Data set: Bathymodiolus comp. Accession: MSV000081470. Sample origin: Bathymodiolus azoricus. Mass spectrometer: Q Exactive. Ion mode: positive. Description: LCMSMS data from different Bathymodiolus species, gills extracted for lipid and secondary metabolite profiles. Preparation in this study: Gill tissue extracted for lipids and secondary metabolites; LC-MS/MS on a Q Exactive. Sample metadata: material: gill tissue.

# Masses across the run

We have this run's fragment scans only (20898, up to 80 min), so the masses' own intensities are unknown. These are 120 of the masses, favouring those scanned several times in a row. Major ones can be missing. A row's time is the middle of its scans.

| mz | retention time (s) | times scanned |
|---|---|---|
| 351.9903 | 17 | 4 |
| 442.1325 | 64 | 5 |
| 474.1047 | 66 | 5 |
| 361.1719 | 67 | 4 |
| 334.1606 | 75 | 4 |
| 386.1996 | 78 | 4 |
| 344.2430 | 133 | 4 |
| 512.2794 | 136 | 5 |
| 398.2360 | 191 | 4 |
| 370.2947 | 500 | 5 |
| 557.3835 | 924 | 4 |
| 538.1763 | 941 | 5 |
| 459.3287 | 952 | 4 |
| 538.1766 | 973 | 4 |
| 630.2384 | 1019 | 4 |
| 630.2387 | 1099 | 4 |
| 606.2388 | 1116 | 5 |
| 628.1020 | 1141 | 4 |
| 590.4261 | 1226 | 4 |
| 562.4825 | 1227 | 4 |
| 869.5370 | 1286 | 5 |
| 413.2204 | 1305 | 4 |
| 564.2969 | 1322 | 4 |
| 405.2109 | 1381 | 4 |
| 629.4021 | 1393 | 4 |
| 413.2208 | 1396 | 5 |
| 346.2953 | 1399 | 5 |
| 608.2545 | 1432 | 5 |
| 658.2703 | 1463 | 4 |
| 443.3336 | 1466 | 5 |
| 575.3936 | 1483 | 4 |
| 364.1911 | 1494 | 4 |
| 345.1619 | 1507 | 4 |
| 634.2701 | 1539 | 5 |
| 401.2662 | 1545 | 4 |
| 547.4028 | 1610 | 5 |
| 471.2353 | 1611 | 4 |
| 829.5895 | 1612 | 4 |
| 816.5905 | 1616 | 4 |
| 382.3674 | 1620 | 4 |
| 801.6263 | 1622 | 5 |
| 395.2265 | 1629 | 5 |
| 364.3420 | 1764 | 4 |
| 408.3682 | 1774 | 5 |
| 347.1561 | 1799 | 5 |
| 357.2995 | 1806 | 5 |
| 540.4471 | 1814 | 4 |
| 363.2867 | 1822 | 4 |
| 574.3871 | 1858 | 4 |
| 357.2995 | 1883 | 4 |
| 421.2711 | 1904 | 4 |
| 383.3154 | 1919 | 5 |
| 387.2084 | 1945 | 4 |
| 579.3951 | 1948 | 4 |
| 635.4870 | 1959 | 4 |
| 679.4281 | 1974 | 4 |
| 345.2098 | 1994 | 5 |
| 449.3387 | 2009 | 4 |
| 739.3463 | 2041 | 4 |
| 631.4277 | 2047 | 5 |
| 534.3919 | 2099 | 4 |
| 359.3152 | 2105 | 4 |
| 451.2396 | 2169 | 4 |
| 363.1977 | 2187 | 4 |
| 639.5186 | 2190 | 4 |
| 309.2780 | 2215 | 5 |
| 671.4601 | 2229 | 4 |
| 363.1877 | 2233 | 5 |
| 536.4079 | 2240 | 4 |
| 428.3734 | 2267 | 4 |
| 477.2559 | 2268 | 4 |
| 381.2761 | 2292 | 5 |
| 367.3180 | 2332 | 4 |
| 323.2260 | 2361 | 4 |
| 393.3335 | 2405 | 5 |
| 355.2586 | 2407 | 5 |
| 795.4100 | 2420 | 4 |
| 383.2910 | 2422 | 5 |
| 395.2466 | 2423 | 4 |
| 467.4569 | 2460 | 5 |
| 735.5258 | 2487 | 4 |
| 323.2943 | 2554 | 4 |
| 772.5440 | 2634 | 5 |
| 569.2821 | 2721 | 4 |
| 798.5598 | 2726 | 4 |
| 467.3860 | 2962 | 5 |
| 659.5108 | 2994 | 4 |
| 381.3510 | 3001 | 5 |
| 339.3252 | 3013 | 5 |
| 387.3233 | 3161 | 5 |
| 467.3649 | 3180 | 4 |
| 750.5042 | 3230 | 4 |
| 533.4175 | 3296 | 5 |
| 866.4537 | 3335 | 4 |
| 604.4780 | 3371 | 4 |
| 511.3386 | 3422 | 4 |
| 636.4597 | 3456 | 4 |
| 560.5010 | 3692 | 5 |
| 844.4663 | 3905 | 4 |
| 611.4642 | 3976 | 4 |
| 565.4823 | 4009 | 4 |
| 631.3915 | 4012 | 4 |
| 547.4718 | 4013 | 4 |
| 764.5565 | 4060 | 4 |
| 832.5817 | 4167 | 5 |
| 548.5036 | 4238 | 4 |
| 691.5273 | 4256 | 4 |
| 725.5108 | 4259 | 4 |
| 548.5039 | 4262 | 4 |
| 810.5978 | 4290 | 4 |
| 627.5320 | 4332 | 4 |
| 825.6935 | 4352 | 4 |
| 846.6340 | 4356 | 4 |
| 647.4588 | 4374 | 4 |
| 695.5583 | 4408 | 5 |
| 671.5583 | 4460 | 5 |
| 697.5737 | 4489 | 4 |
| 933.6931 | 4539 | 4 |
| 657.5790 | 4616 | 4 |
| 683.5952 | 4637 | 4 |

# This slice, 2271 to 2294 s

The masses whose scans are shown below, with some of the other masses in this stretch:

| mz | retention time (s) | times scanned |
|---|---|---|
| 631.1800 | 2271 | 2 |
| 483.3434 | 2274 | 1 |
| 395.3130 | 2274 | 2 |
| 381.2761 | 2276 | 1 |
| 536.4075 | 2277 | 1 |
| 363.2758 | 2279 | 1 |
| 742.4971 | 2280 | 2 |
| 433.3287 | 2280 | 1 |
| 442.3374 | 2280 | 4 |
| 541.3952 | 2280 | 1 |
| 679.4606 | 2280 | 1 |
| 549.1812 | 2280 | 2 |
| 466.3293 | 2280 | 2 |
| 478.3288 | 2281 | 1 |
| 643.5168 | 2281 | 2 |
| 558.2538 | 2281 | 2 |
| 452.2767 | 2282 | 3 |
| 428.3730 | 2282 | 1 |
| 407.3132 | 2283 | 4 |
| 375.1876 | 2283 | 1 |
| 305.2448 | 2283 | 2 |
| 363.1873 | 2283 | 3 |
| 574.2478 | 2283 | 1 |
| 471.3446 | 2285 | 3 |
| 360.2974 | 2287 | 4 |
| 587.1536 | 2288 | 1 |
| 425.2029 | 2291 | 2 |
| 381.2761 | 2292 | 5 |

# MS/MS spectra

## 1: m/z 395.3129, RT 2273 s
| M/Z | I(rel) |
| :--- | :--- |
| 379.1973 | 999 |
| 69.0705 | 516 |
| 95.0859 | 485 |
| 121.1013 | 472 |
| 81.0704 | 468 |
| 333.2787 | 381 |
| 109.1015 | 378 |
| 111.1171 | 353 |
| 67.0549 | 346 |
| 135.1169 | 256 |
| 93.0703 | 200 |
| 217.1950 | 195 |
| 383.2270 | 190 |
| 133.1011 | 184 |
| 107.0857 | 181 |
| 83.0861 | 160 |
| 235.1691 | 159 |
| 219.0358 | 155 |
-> Small ions: 135.1169 C10H15+, 133.1011 C10H13+, 121.1013 C9H13+, 111.1171 C8H15+, 109.1015 C8H13+, 107.0857 C8H11+, 95.0859 C7H11+, 93.0703 C7H9+, 83.0861 C6H11+, 81.0704 C6H9+, 69.0705 C5H9+, 67.0549 C5H7+.

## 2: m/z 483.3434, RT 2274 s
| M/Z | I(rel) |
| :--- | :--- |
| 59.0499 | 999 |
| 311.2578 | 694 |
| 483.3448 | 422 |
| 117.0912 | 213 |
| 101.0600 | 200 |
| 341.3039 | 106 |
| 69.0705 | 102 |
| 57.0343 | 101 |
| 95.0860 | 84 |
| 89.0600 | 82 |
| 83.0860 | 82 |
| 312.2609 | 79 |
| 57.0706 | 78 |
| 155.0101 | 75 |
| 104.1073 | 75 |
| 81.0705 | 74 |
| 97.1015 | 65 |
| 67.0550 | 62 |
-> Ion formula probably C26H47N2O6+. The call may need more than this one scan.
Possible structures for C26H43NO6 [M+NH4]+ (probability): glycohyocholic acid, CC(CCC(=O)NCC(=O)O)C1CCC2C3C(O)C(O)C4CC(O)CCC4(C)C3CCC12C: 0.07 | CC(CCC(=O)NCC(=O)O)C1CCC2C3(O)CCC4CC(O)CCC4(C)C3CC(O)C12C: 0.03 | glycocholic acid, CC(CCC(=O)NCC(=O)O)C1CCC2C3C(O)CC4CC(O)CCC4(C)C3CC(O)C12C: 0.03 | something else: 0.87
Peak assignments: 57.0343 C3H5O+ | 57.0706 C4H9+ | 59.0499 C3H7O+ | 67.0550 C5H7+ | 69.0705 C5H9+ | 81.0705 C6H9+ | 83.0860 C6H11+ | 95.0860 C7H11+ | 97.1015 C7H13+ | 101.0600 C5H9O2+ | 104.1073 C5H14NO+ | 117.0912 C6H13O2+ | 155.0101 C5H3N2O4+ | 311.2578 C19H35O3+ | 483.3448 C26H47N2O6+ (precursor)

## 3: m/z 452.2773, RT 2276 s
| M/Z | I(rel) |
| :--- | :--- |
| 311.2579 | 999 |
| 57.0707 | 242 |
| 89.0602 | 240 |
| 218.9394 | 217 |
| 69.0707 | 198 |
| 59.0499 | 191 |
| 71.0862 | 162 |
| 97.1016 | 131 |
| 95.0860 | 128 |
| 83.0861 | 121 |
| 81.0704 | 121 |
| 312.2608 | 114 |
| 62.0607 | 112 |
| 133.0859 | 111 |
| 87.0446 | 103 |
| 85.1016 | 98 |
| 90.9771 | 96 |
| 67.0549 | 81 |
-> [M+H]+ of LPE 16:1, C21H42NO7P (rule-based lipid annotation).
Peak assignments: 57.0707 C4H9+ | 59.0499 C3H7O+ | 62.0607 C2H8NO+ | 67.0549 C5H7+ | 69.0707 C5H9+ | 71.0862 C5H11+ | 81.0704 C6H9+ | 83.0861 C6H11+ | 85.1016 C6H13+ | 87.0446 C4H7O2+ | 89.0602 C4H9O2+ | 95.0860 C7H11+ | 97.1016 C7H13+ | 133.0859 C6H13O3+ | 311.2579 C19H35O3+

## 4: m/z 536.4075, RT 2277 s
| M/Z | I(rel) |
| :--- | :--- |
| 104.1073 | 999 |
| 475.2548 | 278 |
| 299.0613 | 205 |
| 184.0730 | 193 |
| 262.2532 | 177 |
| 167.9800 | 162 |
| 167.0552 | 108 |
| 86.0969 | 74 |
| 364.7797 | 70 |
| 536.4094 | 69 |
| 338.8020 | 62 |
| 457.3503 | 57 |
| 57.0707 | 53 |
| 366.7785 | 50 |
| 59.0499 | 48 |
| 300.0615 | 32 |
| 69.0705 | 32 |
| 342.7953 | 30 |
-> Likely the lipid LPC O-20:1 (C28H58NO6P, [M+H]+).
Peak assignments: 57.0707 C4H9+ | 59.0499 C3H7O+ | 86.0969 C5H12N+ | 104.1073 C5H14NO+ | 184.0730 C5H15NO4P+ | 262.2532 C18H32N+ | 536.4094 C28H59NO6P+ (precursor)

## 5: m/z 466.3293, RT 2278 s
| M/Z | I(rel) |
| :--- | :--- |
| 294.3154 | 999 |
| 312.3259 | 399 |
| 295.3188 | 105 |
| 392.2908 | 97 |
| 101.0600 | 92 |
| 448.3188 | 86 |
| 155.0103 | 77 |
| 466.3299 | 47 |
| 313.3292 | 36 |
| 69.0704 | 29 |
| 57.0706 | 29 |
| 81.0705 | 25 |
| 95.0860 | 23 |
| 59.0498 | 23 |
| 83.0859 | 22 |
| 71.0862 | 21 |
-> Likely formula C23H48NO6P ([M+H]+, ion C23H49NO6P+). Class: Glycerophospholipids.
Possible structures for C23H48NO6P [M+H]+ (probability): CCCCCCCCC=CCCCCCCCCNCCOP(=O)(O)OCC(O)CO (in silico): 0.09 | something else: 0.91
Peak assignments: 101.0600 C5H9O2+ | 155.0103 C3H8O5P+ | 294.3154 C20H40N+ | 312.3259 C20H42NO+ | 448.3188 C23H47NO5P+ | 466.3299 C23H49NO6P+ (precursor)

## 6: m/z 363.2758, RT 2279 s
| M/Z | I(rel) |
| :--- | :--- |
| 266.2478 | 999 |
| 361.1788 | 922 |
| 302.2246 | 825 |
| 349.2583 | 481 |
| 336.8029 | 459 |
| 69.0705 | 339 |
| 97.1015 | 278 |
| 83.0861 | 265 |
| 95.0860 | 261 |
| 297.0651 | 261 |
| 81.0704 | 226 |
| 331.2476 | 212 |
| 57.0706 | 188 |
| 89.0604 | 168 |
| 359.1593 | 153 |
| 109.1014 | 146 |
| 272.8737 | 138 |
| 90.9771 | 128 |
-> Small ions: 109.1014 C8H13+, 97.1015 C7H13+, 95.0860 C7H11+, 89.0604 C4H9O2+, 83.0861 C6H11+, 81.0704 C6H9+, 69.0705 C5H9+, 57.0706 C4H9+. Possible markers: 89.0604 (polyethylene glycol unit).

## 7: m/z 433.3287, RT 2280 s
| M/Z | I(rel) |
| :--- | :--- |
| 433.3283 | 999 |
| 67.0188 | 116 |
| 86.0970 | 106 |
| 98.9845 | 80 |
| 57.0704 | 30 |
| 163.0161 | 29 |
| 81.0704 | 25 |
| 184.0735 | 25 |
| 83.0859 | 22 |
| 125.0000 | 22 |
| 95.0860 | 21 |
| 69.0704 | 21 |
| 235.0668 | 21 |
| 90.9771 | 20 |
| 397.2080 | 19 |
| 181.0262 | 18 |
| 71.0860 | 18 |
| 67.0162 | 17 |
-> Small ions: 95.0860 C7H11+, 86.0970 C5H12N+, 83.0859 C6H11+, 81.0704 C6H9+, 71.0860 C5H11+, 69.0704 C5H9+, 57.0704 C4H9+.

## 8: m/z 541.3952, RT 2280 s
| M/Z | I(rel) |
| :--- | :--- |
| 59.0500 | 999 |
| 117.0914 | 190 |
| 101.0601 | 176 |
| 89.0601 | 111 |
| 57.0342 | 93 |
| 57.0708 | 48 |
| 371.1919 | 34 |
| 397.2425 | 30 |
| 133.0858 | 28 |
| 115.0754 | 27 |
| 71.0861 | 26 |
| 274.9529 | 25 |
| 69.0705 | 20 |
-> Level 3: C27H56O10 | [M+H]+ | PPG (9) or isomer | CC(O)COC(C)COC(C)COC(C)COC(C)COC(C)COC(C)COC(C)COC(C)CO. Compound class: Organooxygen compounds.
Peak assignments: 57.0342 C3H5O+ | 59.0500 C3H7O+ | 115.0754 C6H11O2+ | 117.0914 C6H13O2+

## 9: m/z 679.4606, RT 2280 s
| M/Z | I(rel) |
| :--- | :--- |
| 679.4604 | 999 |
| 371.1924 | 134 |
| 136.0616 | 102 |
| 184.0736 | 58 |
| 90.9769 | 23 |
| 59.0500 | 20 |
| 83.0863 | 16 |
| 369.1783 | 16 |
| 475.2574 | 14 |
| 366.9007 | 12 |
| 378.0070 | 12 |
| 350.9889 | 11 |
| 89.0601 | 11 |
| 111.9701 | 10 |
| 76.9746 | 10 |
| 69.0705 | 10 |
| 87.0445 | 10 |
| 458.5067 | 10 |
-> Small ions: 89.0601 C4H9O2+, 87.0445 C4H7O2+, 83.0863 C6H11+, 69.0705 C5H9+, 59.0500 C3H7O+.

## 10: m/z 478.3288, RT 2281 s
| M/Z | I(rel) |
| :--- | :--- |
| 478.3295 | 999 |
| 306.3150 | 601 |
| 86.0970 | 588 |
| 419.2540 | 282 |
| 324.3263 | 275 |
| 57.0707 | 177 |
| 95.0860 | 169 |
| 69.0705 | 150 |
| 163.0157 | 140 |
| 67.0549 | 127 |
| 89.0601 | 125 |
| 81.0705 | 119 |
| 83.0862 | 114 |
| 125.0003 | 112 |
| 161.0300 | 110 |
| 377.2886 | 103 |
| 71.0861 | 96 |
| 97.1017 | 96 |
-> A weak lead: LPE O-19:2, C24H48NO6P, [M+H]+.
Peak assignments: 57.0707 C4H9+ | 67.0549 C5H7+ | 69.0705 C5H9+ | 71.0861 C5H11+ | 81.0705 C6H9+ | 83.0862 C6H11+ | 86.0970 C5H12N+ | 95.0860 C7H11+ | 97.1017 C7H13+ | 125.0003 C2H6O4P+ | 163.0157 C5H8O4P+ | 306.3150 C21H40N+ | 324.3263 C21H42NO+ | 478.3295 C24H49NO6P+ (precursor)

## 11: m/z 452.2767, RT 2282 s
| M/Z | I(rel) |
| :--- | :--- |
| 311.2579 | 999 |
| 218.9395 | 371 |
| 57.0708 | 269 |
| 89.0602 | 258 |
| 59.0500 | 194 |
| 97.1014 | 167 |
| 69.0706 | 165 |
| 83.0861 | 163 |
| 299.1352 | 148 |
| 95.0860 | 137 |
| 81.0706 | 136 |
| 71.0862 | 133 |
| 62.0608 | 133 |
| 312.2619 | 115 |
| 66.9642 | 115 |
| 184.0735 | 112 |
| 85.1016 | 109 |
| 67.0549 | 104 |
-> Composition C21H43NO7P+; not identified further. Class: Glycerophospholipids.
Peak assignments: 57.0708 C4H9+ | 59.0500 C3H7O+ | 62.0608 C2H8NO+ | 67.0549 C5H7+ | 69.0706 C5H9+ | 71.0862 C5H11+ | 81.0706 C6H9+ | 83.0861 C6H11+ | 85.1016 C6H13+ | 89.0602 C4H9O2+ | 95.0860 C7H11+ | 97.1014 C7H13+ | 184.0735 C5H15NO4P+ | 311.2579 C19H35O3+

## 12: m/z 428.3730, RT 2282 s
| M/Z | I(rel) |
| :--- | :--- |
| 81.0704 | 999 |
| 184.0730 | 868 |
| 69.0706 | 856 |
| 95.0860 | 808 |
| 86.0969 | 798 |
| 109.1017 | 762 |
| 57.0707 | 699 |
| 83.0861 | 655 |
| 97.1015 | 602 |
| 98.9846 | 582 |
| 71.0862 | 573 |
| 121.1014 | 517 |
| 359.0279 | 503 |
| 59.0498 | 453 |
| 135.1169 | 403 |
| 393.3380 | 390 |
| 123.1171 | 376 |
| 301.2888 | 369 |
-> Precursor loses H2O + NH3 to 393.3380. Small ions: 135.1169 C10H15+, 123.1171 C9H15+, 121.1014 C9H13+, 109.1017 C8H13+, 97.1015 C7H13+, 95.0860 C7H11+, 86.0969 C5H12N+, 83.0861 C6H11+, 81.0704 C6H9+, 71.0862 C5H11+, 69.0706 C5H9+, 59.0498 C3H7O+, 57.0707 C4H9+.

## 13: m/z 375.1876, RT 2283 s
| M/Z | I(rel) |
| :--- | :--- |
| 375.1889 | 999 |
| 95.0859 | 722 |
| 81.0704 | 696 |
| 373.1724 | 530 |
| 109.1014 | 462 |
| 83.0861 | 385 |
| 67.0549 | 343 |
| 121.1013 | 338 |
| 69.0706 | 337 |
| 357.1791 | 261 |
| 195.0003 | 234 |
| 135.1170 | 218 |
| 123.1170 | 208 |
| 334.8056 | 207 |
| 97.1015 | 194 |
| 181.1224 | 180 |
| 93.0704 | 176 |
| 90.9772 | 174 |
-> Tentative formulas, best first: C15H27N4O7+, score 0.53; C21H25F2N2O2+, score 0.10. If right, neutral C15H26N4O7, [M+H]+. If C15H27N4O7+: assigned product ions: 357.1791 C15H25N4O6+, 181.1224 C11H17O2+, 135.1170 C10H15+, 123.1170 C9H15+, 121.1013 C9H13+, 109.1014 C8H13+, 97.1015 C7H13+, 95.0859 C7H11+, 93.0704 C7H9+, 83.0861 C6H11+, 81.0704 C6H9+, 69.0706 C5H9+, 67.0549 C5H7+. Precursor loses H2O to 357.1791.

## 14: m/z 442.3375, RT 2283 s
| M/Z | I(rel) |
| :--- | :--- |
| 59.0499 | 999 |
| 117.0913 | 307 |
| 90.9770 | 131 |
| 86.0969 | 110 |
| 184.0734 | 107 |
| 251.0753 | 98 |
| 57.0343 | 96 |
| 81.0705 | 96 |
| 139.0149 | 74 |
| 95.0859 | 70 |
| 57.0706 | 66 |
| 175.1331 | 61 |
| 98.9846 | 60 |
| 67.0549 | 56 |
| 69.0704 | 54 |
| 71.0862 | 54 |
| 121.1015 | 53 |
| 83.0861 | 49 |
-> Likely PPG (7), CC(O)COC(C)COC(C)COC(C)COC(C)COC(C)COC(C)CO or a close isomer (C21H44O8, [M+NH4]+). Class: Organooxygen compounds.
Possible structures for C21H44O8 [M+NH4]+ (probability): PPG (7), CC(O)COC(C)COC(C)COC(C)COC(C)COC(C)COC(C)CO: 0.32 | CC(O)COCC(C)OCC(C)OCC(C)OCC(C)OCC(C)OCC(C)O: 0.06 | something else: 0.62
Peak assignments: 57.0343 C3H5O+ | 57.0706 C4H9+ | 59.0499 C3H7O+ | 67.0549 C5H7+ | 69.0704 C5H9+ | 71.0862 C5H11+ | 81.0705 C6H9+ | 83.0861 C6H11+ | 95.0859 C7H11+ | 117.0913 C6H13O2+ | 121.1015 C9H13+ | 175.1331 C9H19O3+

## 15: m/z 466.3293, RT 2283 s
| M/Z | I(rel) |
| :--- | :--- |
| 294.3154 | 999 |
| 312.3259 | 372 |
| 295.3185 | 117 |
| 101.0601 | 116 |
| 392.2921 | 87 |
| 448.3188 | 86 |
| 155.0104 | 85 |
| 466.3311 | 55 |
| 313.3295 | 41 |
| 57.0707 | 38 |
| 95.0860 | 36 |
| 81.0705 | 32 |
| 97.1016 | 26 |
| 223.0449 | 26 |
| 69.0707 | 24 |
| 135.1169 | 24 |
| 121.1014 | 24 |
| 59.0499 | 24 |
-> Likely formula C23H48NO6P ([M+H]+, ion C23H49NO6P+). Class: Glycerophospholipids.
Peak assignments: 101.0601 C5H9O2+ | 155.0104 C3H8O5P+ | 294.3154 C20H40N+ | 312.3259 C20H42NO+ | 392.2921 C20H43NO4P+ | 448.3188 C23H47NO5P+ | 466.3311 C23H49NO6P+ (precursor)

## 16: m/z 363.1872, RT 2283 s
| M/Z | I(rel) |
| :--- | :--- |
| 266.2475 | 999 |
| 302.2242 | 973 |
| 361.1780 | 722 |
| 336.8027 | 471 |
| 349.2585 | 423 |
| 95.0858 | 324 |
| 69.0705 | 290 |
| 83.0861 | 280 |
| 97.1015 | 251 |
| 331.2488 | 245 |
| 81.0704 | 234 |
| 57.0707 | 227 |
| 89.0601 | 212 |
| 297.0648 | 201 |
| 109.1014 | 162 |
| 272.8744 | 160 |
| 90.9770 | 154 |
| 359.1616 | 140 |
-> Small ions: 109.1014 C8H13+, 97.1015 C7H13+, 95.0858 C7H11+, 89.0601 C4H9O2+, 83.0861 C6H11+, 81.0704 C6H9+, 69.0705 C5H9+, 57.0707 C4H9+. Possible markers: 89.0601 (polyethylene glycol unit).

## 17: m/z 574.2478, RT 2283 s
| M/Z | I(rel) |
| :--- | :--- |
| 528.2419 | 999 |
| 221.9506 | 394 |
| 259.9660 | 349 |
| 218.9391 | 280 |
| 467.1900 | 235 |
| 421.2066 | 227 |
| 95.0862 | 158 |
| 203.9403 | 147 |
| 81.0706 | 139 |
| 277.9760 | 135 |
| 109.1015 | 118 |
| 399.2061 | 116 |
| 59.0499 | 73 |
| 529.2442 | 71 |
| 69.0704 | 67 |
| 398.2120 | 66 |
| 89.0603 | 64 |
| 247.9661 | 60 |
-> Tentative formulas, best first: C25H45NNaO8S2+, score 0.15. Small ions: 109.1015 C8H13+, 95.0862 C7H11+, 89.0603 C4H9O2+, 81.0706 C6H9+, 69.0704 C5H9+, 59.0499 C3H7O+.

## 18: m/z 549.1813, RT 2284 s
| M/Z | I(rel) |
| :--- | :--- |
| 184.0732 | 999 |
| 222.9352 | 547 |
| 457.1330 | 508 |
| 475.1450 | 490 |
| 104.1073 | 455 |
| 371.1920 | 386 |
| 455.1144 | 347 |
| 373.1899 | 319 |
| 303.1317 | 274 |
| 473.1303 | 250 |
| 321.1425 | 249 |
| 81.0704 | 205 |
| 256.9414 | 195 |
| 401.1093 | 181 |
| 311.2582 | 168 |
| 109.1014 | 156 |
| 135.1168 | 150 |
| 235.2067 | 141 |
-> Small ions: 135.1168 C10H15+, 109.1014 C8H13+, 104.1073 C5H14NO+, 81.0704 C6H9+. Possible markers: 104.1073 (choline).

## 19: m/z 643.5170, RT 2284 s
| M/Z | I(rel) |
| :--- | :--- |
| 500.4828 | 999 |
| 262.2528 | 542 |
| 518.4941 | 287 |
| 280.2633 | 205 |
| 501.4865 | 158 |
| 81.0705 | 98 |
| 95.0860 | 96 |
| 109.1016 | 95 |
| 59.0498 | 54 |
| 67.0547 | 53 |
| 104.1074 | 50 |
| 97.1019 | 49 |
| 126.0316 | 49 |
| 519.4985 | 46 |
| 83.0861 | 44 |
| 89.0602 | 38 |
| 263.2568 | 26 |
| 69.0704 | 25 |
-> Tentatively CCCCCCCCCC=CCCC=CC(O)C(COP(=O)(O)CCN)NC(=O)CCCCCCCCCCCCCCC or a related isomer (C36H71N2O5P, [M+H]+). Class: Sphingolipids.
Possible structures for C36H71N2O5P [M+H]+ (probability): CCCCCCCCCC=CCCC=CC(O)C(COP(=O)(O)CCN)NC(=O)CCCCCCCCCCCCCCC: 0.38 | something else: 0.62
Peak assignments: 59.0498 C3H7O+ | 67.0547 C5H7+ | 81.0705 C6H9+ | 83.0861 C6H11+ | 95.0860 C7H11+ | 97.1019 C7H13+ | 104.1074 C5H14NO+ | 109.1016 C8H13+ | 126.0316 C2H9NO3P+ | 262.2528 C18H32N+ | 280.2633 C18H34NO+ | 500.4828 C34H62NO+ | 518.4941 C34H64NO2+

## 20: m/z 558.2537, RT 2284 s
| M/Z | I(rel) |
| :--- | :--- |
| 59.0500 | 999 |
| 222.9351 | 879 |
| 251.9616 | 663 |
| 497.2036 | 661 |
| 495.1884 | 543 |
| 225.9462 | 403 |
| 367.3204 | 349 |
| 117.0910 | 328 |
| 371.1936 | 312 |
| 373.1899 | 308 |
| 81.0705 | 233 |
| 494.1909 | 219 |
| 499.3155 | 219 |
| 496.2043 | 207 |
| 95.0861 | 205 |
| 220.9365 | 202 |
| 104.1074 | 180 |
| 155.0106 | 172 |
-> Small ions: 117.0910 C6H13O2+, 104.1074 C5H14NO+, 95.0861 C7H11+, 81.0705 C6H9+, 59.0500 C3H7O+. Possible markers: 104.1074 (choline).

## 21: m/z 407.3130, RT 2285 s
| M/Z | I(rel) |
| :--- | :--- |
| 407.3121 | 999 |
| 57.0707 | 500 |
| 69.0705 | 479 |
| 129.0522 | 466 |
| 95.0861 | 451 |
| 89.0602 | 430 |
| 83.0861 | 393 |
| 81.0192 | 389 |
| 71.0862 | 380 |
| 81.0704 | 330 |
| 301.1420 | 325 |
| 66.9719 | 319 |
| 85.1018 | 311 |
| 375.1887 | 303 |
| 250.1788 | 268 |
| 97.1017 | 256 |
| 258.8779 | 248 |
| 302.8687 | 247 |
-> Small ions: 97.1017 C7H13+, 95.0861 C7H11+, 89.0602 C4H9O2+, 85.1018 C6H13+, 83.0861 C6H11+, 81.0704 C6H9+, 71.0862 C5H11+, 69.0705 C5H9+, 57.0707 C4H9+. Possible markers: 89.0602 (polyethylene glycol unit).

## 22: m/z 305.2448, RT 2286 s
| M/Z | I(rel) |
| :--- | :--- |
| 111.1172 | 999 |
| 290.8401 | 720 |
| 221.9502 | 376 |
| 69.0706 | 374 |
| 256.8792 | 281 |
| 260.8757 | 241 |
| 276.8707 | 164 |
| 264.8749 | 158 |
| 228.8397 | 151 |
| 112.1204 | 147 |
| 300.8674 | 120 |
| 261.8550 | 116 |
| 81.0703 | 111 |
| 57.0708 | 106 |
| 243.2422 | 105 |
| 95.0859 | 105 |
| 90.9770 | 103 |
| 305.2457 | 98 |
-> Small ions: 111.1172 C8H15+, 95.0859 C7H11+, 81.0703 C6H9+, 69.0706 C5H9+.

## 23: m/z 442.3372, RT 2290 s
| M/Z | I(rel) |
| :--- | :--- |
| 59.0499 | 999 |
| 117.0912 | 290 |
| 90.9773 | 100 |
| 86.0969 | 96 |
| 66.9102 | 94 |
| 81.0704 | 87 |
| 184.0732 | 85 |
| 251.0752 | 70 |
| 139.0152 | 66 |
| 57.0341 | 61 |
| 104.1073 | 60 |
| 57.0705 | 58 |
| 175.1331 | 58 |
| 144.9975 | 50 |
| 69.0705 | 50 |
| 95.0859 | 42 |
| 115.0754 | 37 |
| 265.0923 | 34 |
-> Likely PPG (7), CC(O)COC(C)COC(C)COC(C)COC(C)COC(C)COC(C)CO or a close isomer (C21H44O8, [M+NH4]+). Class: Organooxygen compounds.
Possible structures for C21H44O8 [M+NH4]+ (probability): PPG (7), CC(O)COC(C)COC(C)COC(C)COC(C)COC(C)COC(C)CO: 0.33 | CC(O)COCC(C)OCC(C)OCC(C)OCC(C)OCC(C)OCC(C)O: 0.06 | something else: 0.61
Peak assignments: 57.0341 C3H5O+ | 57.0705 C4H9+ | 59.0499 C3H7O+ | 69.0705 C5H9+ | 81.0704 C6H9+ | 95.0859 C7H11+ | 117.0912 C6H13O2+ | 175.1331 C9H19O3+

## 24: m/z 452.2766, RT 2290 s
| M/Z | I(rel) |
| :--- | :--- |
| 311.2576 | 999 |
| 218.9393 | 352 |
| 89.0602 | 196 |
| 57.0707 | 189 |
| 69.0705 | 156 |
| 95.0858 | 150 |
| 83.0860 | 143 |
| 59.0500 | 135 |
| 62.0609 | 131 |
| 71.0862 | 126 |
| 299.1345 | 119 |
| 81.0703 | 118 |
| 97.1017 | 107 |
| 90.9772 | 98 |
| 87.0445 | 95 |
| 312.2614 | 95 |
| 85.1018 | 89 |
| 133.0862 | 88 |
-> Composition C21H43NO7P+; not identified further. Class: Glycerophospholipids.
Peak assignments: 57.0707 C4H9+ | 59.0500 C3H7O+ | 62.0609 C2H8NO+ | 69.0705 C5H9+ | 71.0862 C5H11+ | 81.0703 C6H9+ | 83.0860 C6H11+ | 85.1018 C6H13+ | 87.0445 C4H7O2+ | 89.0602 C4H9O2+ | 95.0858 C7H11+ | 97.1017 C7H13+ | 133.0862 C6H13O3+ | 311.2576 C19H35O3+

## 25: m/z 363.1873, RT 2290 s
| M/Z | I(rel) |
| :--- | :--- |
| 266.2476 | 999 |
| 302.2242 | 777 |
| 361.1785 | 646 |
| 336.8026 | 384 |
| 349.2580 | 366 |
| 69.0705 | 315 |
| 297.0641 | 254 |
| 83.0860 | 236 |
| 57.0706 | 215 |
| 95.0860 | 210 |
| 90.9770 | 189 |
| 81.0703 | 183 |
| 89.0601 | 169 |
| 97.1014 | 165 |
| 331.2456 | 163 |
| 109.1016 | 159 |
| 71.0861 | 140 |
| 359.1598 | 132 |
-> Small ions: 109.1016 C8H13+, 97.1014 C7H13+, 95.0860 C7H11+, 89.0601 C4H9O2+, 83.0860 C6H11+, 81.0703 C6H9+, 71.0861 C5H11+, 69.0705 C5H9+, 57.0706 C4H9+. Possible markers: 89.0601 (polyethylene glycol unit).

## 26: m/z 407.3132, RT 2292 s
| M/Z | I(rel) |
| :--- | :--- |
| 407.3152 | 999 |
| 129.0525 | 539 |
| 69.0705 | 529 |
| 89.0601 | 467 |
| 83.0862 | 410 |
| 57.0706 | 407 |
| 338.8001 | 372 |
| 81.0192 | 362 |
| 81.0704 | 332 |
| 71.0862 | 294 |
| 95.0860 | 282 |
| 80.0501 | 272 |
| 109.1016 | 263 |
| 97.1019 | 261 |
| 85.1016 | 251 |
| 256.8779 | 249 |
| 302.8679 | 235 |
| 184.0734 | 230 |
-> Small ions: 109.1016 C8H13+, 97.1019 C7H13+, 95.0860 C7H11+, 89.0601 C4H9O2+, 85.1016 C6H13+, 83.0862 C6H11+, 81.0704 C6H9+, 80.0501 C5H6N+, 71.0862 C5H11+, 69.0705 C5H9+, 57.0706 C4H9+. Possible markers: 89.0601 (polyethylene glycol unit).

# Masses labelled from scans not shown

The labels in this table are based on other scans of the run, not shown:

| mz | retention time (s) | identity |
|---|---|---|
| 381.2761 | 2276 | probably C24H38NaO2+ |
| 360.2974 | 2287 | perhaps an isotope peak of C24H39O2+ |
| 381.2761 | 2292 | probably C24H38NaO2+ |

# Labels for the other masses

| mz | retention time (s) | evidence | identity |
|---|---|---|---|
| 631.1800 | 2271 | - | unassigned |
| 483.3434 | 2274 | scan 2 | tentatively C26H47N2O6+ |
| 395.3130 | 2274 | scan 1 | unassigned |
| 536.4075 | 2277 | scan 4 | likely LPC O-20:1, C28H58NO6P [M+H]+ |
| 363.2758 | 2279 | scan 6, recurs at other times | unassigned (perhaps background, or a peak's tail) |
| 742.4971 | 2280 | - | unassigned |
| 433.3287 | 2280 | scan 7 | unassigned |
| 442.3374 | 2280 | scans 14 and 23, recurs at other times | likely PPG (7) or an isomer, C21H44O8 [M+NH4]+, usually a lab contaminant (perhaps background, or a peak's tail) |
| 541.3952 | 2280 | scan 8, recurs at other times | tentatively PPG (9) or an isomer, C27H56O10 [M+H]+, usually a lab contaminant (perhaps background, or a peak's tail) |
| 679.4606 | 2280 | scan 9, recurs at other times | unassigned (perhaps background, or a peak's tail) |
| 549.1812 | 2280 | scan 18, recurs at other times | unassigned (perhaps background, or a peak's tail) |
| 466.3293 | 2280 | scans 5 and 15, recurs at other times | probably C23H48NO6P [M+H]+ (perhaps background, or a peak's tail) |
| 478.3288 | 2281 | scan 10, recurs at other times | tentatively LPE O-19:2, C24H48NO6P [M+H]+ (perhaps background, or a peak's tail) |
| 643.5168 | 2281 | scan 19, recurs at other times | tentatively CCCCCCCCCC=CCCC=CC(O)C(COP(=O)(O)CCN)NC(=O)CCCCCCCCCCCCCCC or an isomer, C36H71N2O5P [M+H]+ (perhaps background, or a peak's tail) |
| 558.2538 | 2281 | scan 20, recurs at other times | unassigned (perhaps background, or a peak's tail) |
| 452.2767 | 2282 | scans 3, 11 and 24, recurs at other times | LPE 16:1, C21H42NO7P [M+H]+ (perhaps background, or a peak's tail) |
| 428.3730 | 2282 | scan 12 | unassigned |
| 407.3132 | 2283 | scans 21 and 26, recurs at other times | unassigned (perhaps background, or a peak's tail) |
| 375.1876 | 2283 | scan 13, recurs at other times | unassigned (perhaps background, or a peak's tail) |
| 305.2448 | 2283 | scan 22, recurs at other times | unassigned (perhaps background, or a peak's tail) |
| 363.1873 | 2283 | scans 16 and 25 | unassigned |
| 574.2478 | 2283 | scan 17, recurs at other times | unassigned (perhaps background, or a peak's tail) |
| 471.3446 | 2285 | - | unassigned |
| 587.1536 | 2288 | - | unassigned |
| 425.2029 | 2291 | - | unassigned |